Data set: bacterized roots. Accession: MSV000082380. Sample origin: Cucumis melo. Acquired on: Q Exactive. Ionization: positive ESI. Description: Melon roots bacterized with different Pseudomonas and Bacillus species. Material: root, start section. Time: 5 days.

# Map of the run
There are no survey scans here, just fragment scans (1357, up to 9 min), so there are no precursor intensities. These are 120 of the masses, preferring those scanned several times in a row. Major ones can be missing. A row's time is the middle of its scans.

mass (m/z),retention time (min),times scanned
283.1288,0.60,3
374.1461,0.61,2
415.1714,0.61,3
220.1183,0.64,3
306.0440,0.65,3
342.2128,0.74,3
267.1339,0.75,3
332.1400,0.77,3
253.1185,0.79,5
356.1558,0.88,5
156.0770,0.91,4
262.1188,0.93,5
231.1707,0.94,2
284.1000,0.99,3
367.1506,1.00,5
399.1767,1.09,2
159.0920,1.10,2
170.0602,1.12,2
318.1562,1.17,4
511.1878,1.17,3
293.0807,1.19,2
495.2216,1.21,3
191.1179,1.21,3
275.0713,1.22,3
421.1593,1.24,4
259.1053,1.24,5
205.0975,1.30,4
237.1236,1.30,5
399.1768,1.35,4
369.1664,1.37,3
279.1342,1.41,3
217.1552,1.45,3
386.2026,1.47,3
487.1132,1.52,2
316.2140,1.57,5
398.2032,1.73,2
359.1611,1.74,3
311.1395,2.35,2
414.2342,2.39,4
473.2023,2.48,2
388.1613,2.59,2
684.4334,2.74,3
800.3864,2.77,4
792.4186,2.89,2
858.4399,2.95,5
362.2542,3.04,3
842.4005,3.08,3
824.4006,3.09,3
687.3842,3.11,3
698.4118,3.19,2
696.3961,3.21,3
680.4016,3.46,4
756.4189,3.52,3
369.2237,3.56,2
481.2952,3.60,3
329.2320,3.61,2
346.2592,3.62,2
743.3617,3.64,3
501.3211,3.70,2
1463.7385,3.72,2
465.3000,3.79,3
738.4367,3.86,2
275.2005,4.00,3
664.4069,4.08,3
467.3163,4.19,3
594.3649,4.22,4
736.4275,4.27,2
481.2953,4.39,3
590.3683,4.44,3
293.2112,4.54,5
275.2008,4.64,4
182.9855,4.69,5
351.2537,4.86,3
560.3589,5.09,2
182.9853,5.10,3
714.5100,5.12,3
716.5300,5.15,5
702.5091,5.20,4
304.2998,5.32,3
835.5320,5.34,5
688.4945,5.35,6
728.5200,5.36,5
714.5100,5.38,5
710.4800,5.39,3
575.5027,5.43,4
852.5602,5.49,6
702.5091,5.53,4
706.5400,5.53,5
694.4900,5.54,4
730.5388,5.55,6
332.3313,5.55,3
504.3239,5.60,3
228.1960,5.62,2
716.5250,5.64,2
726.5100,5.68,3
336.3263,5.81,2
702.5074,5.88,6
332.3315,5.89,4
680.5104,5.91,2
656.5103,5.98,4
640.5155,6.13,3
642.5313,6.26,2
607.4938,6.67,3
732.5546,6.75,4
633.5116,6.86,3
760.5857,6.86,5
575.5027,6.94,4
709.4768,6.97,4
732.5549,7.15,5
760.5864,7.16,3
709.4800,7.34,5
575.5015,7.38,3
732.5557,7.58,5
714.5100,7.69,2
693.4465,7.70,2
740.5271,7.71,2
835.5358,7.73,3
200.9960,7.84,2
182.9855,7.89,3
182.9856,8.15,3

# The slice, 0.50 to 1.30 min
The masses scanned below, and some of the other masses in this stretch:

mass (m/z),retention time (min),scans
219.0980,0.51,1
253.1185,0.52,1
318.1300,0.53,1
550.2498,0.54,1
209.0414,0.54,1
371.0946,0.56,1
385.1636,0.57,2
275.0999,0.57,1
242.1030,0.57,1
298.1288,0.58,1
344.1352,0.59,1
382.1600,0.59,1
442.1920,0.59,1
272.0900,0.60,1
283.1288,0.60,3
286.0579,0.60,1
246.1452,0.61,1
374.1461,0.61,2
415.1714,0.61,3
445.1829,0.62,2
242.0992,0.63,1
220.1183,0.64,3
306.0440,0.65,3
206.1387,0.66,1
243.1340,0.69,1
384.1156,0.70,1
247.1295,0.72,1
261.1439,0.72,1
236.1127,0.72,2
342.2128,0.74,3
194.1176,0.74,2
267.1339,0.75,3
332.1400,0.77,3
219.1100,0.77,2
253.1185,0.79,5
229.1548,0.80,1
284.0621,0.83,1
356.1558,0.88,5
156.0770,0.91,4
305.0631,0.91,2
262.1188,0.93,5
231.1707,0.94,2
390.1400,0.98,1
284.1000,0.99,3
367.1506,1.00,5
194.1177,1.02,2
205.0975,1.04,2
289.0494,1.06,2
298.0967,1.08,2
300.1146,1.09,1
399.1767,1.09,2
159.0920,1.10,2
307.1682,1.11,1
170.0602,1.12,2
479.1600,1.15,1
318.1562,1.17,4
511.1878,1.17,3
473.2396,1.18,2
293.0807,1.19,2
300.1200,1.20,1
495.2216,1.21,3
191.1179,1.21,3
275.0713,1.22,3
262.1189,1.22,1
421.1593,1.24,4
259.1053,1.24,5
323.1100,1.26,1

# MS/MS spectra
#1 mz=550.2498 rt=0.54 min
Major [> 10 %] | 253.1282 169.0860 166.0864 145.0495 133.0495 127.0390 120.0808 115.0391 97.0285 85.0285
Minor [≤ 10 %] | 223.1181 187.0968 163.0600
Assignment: Formula candidates: C24H40NO13+ 0.89. If right, neutral C24H36O13, [M+NH4]+. Assuming C24H40NO13+: fragments: 166.0864 C9H12NO2+, 145.0495 C6H9O4+, 133.0495 C5H9O4+, 127.0390 C6H7O3+, 97.0285 C5H5O2+, 85.0285 C4H5O2+. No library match.

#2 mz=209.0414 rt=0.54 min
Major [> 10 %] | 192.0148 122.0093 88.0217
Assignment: Mass differences fit NH3 to 192.0148. [M+H]+ of C6H12N2O2S2, probably 2-amino-3-(dimethylcarbamothioylsulfanyl)propanoic acid, CN(C)C(=S)SCC(N)C(=O)O. Confidence 0.75.
Ranked candidates for C6H12N2O2S2 [M+H]+:
  2-amino-3-(dimethylcarbamothioylsulfanyl)propanoic acid, CN(C)C(=S)SCC(N)C(=O)O (75%)
  none of these (25%)

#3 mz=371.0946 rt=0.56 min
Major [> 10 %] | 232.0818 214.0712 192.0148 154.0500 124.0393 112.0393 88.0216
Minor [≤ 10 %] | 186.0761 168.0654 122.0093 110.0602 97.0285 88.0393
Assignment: Fragments with one fitting formula: 154.0500 C7H8NO3+, 112.0393 C5H6NO2+, 110.0602 C6H8NO+, 97.0285 C5H5O2+, 88.0393 C3H6NO2+. Formula candidates: C12H23N2O7S2+ 0.57. If right, neutral C12H22N2O7S2, [M+H]+. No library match.

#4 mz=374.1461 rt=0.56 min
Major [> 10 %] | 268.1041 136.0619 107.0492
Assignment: Ion C17H20N5O5+, likely [M+H]+ of C17H19N5O5; structure open. Confidence 0.84.

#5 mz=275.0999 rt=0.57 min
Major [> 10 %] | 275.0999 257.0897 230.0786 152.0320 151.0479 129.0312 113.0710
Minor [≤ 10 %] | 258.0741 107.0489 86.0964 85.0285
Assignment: Mass differences fit H2O to 257.0897, CH3NO to 230.0786. Peaks explained: 257.0897 C12H14N2NaO3+, 152.0320 C5H7NNaO3+, 113.0710 C5H9N2O+. Best ion formula, uncertain: C12H16N2NaO4+. Confidence 0.54.
Ranked candidates for C12H16N2O4 [M+Na]+:
  NC(CCC(=O)NCc1ccccc1O)C(=O)O (21%)
  NC(CCC(=O)NCc1ccc(O)cc1)C(=O)O (10%)
  none of these (69%)

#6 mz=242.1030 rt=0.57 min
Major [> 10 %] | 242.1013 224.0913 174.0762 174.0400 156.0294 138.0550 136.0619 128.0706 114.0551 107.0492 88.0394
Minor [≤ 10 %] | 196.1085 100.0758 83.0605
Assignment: Mass differences fit H2O to 224.0913, C5H8 to 174.0400. Assigned product ions: 174.0762 C7H12NO4+, 107.0492 C7H7O+. Best ion formula, uncertain: C11H16NO5+. Confidence 0.77.

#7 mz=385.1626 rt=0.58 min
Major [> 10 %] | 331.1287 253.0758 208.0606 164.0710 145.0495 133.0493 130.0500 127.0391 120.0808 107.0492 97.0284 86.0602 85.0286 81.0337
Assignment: Best ion formula, uncertain: C17H25N2O8+. Another ion of the same compound would help confirm this. Confidence 0.55.

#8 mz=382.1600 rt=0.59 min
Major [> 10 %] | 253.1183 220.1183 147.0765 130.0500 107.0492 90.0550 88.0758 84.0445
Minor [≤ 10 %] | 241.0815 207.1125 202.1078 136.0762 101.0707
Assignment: Mass differences fit C5H7NO3 to 253.1183. Peaks explained: 147.0765 C5H11N2O3+, 130.0500 C5H8NO3+, 107.0492 C7H7O+. Best ion formula, uncertain: C17H24N3O7+. Confidence 0.75.

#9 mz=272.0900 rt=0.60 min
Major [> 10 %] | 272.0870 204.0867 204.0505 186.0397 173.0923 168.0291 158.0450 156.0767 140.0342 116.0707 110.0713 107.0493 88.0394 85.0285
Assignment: Composition C13H15NNaO4+; not identified further. Another ion of the same compound would help confirm this.

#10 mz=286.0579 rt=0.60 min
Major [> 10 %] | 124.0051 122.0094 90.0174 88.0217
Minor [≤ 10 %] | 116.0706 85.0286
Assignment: Mass differences fit C6H10O5 to 124.0051. Fragments with one fitting formula: 85.0286 C4H5O2+. No confident formula. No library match.

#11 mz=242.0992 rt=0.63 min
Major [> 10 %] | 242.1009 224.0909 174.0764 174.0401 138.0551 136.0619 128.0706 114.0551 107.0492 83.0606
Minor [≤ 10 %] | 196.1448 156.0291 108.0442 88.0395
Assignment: Best ion formula, uncertain: C9H17NNaO5+. A better scan would help confirm this.

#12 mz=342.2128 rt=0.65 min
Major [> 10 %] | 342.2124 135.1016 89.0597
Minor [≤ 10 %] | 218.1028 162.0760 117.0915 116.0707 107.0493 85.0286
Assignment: Formula candidates: C14H32NO8+ 0.53. Assuming C14H32NO8+: peaks explained: 162.0760 C6H12NO4+, 135.1016 C6H15O3+, 107.0493 C7H7O+, 89.0597 C4H9O2+. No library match.

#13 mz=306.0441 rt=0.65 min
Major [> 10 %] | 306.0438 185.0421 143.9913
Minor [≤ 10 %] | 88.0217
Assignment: Mass differences fit C6H10O5 to 143.9913. [M+Na]+ of C9H17NO5S2, probably CN(C)C(=S)SC1OC(CO)C(O)C(O)C1O. Confidence 0.75.
Ranked candidates for C9H17NO5S2 [M+Na]+:
  CN(C)C(=S)SC1OC(CO)C(O)C(O)C1O (75%)
  none of these (25%)

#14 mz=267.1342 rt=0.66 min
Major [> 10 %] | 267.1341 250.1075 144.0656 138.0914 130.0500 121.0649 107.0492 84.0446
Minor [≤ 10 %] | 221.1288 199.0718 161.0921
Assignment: Mass differences fit NH3 to 250.1075, C5H7NO3 to 138.0914. Fragments: 250.1075 C13H16NO4+, 144.0656 C6H10NO3+, 138.0914 C8H12NO+, 121.0649 C8H9O+, 107.0492 C7H7O+, 84.0446 C4H6NO+. Tentatively gamma-glutamyltyramine, NC(CCC(=O)NCCc1ccc(O)cc1)C(=O)O (C13H18N2O4, [M+H]+). Confidence 0.69.
Ranked candidates for C13H18N2O4 [M+H]+:
  gamma-glutamyltyramine, NC(CCC(=O)NCCc1ccc(O)cc1)C(=O)O (69%)
  NC(=O)CCC(NCCc1ccc(O)cc1)C(=O)O (3%)
  none of these (28%)

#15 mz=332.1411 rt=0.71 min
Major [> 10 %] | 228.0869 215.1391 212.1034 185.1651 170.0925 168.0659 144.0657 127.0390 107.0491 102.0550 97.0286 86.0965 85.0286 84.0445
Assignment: Fragments with one fitting formula: 144.0657 C6H10NO3+, 102.0550 C4H8NO2+, 97.0286 C5H5O2+, 86.0965 C5H12N+, 85.0286 C4H5O2+. Commonly read as 86.0965 (leucine or isoleucine immonium), though other structures fit. No confident formula. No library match.

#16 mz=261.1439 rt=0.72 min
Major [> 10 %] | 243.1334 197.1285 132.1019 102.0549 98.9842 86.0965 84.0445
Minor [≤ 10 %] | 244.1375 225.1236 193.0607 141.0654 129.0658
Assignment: Mass differences fit H2O to 243.1334, CH2O2 + H2O to 197.1285, C5H7NO3 to 132.1019. [M+H]+ of C11H20N2O5; a weak lead is Glu-Leu, CC(C)CC(NC(=O)C(N)CCC(=O)O)C(=O)O or something close to it. Confidence 0.52. Class: Carboxylic acids and derivatives.
Ranked candidates for C11H20N2O5 [M+H]+:
  Glu-Leu, CC(C)CC(NC(=O)C(N)CCC(=O)O)C(=O)O (41%)
  none of these (59%)

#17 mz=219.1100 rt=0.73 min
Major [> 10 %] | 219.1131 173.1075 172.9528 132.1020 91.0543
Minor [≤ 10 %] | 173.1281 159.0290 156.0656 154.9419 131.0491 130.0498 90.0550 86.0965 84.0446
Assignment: Fragments with one fitting formula: 130.0498 C5H8NO3+, 91.0543 C7H7+, 90.0550 C3H8NO2+, 86.0965 C5H12N+, 84.0446 C4H6NO+. Commonly read as 91.0543 (benzyl or tropylium), 86.0965 (leucine or isoleucine immonium), though other structures fit. No confident formula. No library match.

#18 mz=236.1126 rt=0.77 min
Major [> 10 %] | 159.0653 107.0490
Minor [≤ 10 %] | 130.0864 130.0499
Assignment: [M+NH4]+ of C9H14O6, probably triacetin, CC(=O)OCC(COC(C)=O)OC(C)=O. Confidence 0.89.
Ranked candidates for C9H14O6 [M+NH4]+:
  triacetin, CC(=O)OCC(COC(C)=O)OC(C)=O (89%)
  1,1-diacetyloxypropan-2-yl acetate, CC(=O)OC(C)C(OC(C)=O)OC(C)=O (4%)
  none of these (7%)

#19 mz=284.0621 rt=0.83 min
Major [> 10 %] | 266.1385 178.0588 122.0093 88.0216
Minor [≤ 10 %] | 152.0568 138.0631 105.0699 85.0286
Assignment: Mass differences fit C6H10O5 to 122.0093. Fragment formulas: 152.0568 C5H14NS2+, 105.0699 C8H9+, 88.0216 C3H6NS+, 85.0286 C4H5O2+. [M+H]+ of C9H17NO5S2, probably CN(C)C(=S)SC1OC(CO)C(O)C(O)C1O. Confidence 0.70.
Ranked candidates for C9H17NO5S2 [M+H]+:
  CN(C)C(=S)SC1OC(CO)C(O)C(O)C1O (70%)
  none of these (30%)

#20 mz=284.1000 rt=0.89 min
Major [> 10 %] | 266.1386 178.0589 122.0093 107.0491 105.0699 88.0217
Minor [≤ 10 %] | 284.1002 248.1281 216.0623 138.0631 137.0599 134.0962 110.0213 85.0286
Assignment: Ion C13H15N3NaO3+, likely [M+Na]+ of C13H15N3O3; structure open. Another ion of the same compound would help confirm this. Confidence 0.83.

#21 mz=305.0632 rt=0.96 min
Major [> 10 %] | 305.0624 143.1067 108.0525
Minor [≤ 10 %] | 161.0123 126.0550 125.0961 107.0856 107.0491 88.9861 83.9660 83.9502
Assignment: Best ion formula, uncertain: C13H14NaO7+. Another ion of the same compound would help confirm this.

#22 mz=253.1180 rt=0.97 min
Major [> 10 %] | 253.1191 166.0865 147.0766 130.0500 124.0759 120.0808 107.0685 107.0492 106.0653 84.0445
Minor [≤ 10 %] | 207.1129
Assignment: Mass differences fit C5H7NO3 to 124.0759. Assigned ions: 166.0865 C9H12NO2+, 147.0766 C5H11N2O3+, 130.0500 C5H8NO3+, 120.0808 C8H10N+, 107.0492 C7H7O+, 106.0653 C7H8N+. [M+H]+ of C12H16N2O4; a weak lead is NC(CCC(=O)NCc1ccccc1O)C(=O)O or something close to it. Confidence 0.51.

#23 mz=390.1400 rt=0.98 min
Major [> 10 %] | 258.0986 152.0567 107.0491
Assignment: Mass differences fit C5H8O4 to 258.0986. Assigned product ions: 152.0567 C5H6N5O+, 107.0491 C7H7O+. Tentatively O=c1[nH]c(NCc2ccc(O)cc2)nc2c1ncn2C1OC(CO)C(O)C1O (C17H19N5O6, [M+H]+). Confidence 0.65.
Ranked candidates for C17H19N5O6 [M+H]+:
  O=c1[nH]c(NCc2ccc(O)cc2)nc2c1ncn2C1OC(CO)C(O)C1O (65%)
  none of these (35%)

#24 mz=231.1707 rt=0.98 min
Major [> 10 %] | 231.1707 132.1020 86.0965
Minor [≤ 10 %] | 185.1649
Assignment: [M+H]+ of C11H22N2O3; a weak lead is H-Ile-Val-OH, CCC(C)C(N)C(=O)NC(C(=O)O)C(C)C or something close to it. Confidence 0.51.

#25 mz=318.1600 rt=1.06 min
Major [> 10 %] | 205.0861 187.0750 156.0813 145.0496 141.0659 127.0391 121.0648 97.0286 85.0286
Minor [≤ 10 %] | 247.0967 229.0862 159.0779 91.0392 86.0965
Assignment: Fragments with one fitting formula: 156.0813 C11H10N+, 141.0659 C6H9N2O2+, 97.0286 C5H5O2+, 86.0965 C5H12N+, 85.0286 C4H5O2+. No confident formula. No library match.

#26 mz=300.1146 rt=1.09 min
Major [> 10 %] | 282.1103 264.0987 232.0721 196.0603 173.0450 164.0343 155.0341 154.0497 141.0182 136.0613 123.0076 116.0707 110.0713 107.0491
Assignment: No confident formula. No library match.

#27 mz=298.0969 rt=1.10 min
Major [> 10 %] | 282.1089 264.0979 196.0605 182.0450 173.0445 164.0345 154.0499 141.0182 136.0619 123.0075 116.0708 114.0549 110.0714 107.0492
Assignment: Fragments with one fitting formula: 136.0619 C5H6N5+, 116.0708 C5H10NO2+, 114.0549 C5H8NO2+, 110.0714 C5H8N3+, 107.0492 C7H7O+. Commonly read as 136.0619 (protonated adenine), 110.0714 (histidine immonium), though other structures fit. No confident formula. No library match.

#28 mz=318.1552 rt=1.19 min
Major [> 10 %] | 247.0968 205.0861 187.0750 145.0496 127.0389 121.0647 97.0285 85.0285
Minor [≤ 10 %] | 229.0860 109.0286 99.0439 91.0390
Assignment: Salidroside, C14H20O7, [M+NH4]+, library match (level 2). SMILES OCC1OC(OCCc2ccc(O)cc2)C(O)C(O)C1O The spectrum does not separate it from 2-[4-(2-hydroxyethyl)phenoxy]-6-(hydroxymethyl)oxane-3,4,5-triol (OCCc1ccc(OC2OC(CO)C(O)C(O)C2O)cc1).

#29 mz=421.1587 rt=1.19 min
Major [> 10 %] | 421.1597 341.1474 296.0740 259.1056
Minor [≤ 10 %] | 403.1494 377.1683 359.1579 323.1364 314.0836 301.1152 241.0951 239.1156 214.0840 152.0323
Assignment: Mass differences fit H2O to 403.1494, CO2 to 377.1683, C6H10O5 to 259.1056, C6H12O6 to 241.0951. Formula candidates: C18H26N2NaO8+ 0.51. If right, neutral C18H26N2O8, [M+Na]+. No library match.

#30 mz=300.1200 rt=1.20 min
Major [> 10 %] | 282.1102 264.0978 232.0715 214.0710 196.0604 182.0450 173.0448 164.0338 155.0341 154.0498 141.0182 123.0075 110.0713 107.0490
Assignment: Mass differences fit H2O to 282.1102, 2 H2O to 264.0978. Fragments with one fitting formula: 110.0713 C5H8N3+. Commonly read as 110.0713 (histidine immonium), though other structures fit. Formula candidates: C12H18N3O6+ 0.67. If right, neutral C12H17N3O6, [M+H]+. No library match.

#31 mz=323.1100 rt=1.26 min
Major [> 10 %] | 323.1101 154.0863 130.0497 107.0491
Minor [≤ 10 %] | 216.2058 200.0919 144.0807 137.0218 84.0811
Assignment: Fragments with one fitting formula: 144.0807 C10H10N+, 130.0497 C5H8NO3+, 84.0811 C5H10N+. Formula candidates: C12H23N2O4S2+ 0.20. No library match.

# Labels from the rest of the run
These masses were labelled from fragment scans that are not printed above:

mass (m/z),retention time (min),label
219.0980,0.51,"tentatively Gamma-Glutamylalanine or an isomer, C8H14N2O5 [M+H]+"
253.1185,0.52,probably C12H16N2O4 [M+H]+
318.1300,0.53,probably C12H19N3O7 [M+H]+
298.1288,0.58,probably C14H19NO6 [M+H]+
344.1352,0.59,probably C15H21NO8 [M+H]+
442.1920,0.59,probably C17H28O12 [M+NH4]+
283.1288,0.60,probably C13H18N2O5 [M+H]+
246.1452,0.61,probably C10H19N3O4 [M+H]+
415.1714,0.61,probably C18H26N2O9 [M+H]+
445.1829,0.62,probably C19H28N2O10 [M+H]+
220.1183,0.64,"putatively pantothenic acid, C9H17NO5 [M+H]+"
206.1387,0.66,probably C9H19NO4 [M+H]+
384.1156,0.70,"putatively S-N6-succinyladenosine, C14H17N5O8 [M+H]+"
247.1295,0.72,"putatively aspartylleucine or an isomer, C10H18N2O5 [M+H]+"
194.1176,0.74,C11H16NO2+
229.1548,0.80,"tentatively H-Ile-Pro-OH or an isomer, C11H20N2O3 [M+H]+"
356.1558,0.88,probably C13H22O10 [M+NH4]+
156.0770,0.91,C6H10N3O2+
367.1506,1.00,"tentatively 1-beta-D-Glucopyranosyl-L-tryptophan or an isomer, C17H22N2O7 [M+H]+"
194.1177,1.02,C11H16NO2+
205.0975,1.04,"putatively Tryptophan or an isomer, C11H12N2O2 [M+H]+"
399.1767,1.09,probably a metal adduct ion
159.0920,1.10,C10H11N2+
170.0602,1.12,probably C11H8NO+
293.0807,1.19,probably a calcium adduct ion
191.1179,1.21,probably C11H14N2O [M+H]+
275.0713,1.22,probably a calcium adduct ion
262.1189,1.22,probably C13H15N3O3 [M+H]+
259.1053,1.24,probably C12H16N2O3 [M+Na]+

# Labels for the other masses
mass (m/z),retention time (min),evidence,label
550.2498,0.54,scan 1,unknown
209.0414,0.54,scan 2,"likely 2-amino-3-(dimethylcarbamothioylsulfanyl)propanoic acid, C6H12N2O2S2 [M+H]+"
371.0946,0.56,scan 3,unknown
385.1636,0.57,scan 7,tentatively C17H25N2O8+
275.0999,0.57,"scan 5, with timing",probably [M+Na]+ of the molecule that gives 253.1185 (C12H16N2O4)
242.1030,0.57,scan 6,tentatively C11H16NO5+
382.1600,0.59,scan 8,tentatively C17H24N3O7+
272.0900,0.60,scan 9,probably C13H15NNaO4+
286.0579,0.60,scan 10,unknown
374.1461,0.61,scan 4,probably C17H19N5O5 [M+H]+
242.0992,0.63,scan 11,tentatively C9H17NNaO5+
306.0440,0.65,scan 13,"likely CN(C)C(=S)SC1OC(CO)C(O)C(O)C1O, C9H17NO5S2 [M+Na]+"
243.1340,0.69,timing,probably [M+H-H2O]+ of the molecule that gives 261.1439 (tentatively Glu-Leu or an isomer)
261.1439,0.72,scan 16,"tentatively Glu-Leu or an isomer, C11H20N2O5 [M+H]+"
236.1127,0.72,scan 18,"likely triacetin, C9H14O6 [M+NH4]+"
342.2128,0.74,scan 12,unknown
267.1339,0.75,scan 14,"tentatively gamma-glutamyltyramine, C13H18N2O4 [M+H]+"
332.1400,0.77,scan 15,unknown
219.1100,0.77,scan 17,unknown
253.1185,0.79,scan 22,"tentatively NC(CCC(=O)NCc1ccccc1O)C(=O)O or an isomer, C12H16N2O4 [M+H]+"
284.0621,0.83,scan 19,"likely CN(C)C(=S)SC1OC(CO)C(O)C(O)C1O, C9H17NO5S2 [M+H]+"
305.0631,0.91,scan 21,tentatively C13H14NaO7+
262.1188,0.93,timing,probably [M+H]+ of the molecule that gives 284.1000 (C13H15N3O3)
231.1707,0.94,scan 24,"tentatively H-Ile-Val-OH or an isomer, C11H22N2O3 [M+H]+"
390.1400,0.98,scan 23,"tentatively O=c1[nH]c(NCc2ccc(O)cc2)nc2c1ncn2C1OC(CO)C(O)C1O, C17H19N5O6 [M+H]+"
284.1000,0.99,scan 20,probably C13H15N3O3 [M+Na]+
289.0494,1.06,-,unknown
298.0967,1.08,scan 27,unknown
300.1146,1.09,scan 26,unknown
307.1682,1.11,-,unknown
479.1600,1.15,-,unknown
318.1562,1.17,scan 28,"putatively Salidroside or an isomer, C14H20O7 [M+NH4]+"
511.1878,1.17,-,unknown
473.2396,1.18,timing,probably [2M+H]+ of the molecule that gives 259.1053 (C12H16N2O3)
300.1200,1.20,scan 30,unknown
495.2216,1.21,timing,probably [2M+Na]+ of the molecule that gives 259.1053 (C12H16N2O3)
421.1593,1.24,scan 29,unknown
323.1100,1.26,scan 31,unknown

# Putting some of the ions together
- At 0.52 min, 2 masses probably come from one molecule, C12H16N2O4: 253.1185 [M+H]+ and 275.0999 [M+Na]+.
- At 0.72 min, 2 masses probably come from one molecule, tentatively Glu-Leu or an isomer (C11H20N2O5): 261.1439 [M+H]+ and 243.1340 [M+H-H2O]+.
- At 0.99 min, 2 masses probably come from one molecule, C13H15N3O3: 284.1000 [M+Na]+ and 262.1188 [M+H]+.
- At 1.24 min, 3 masses probably come from one molecule, C12H16N2O3: 259.1053 [M+Na]+, 473.2396 [2M+H]+ and 495.2216 [2M+Na]+.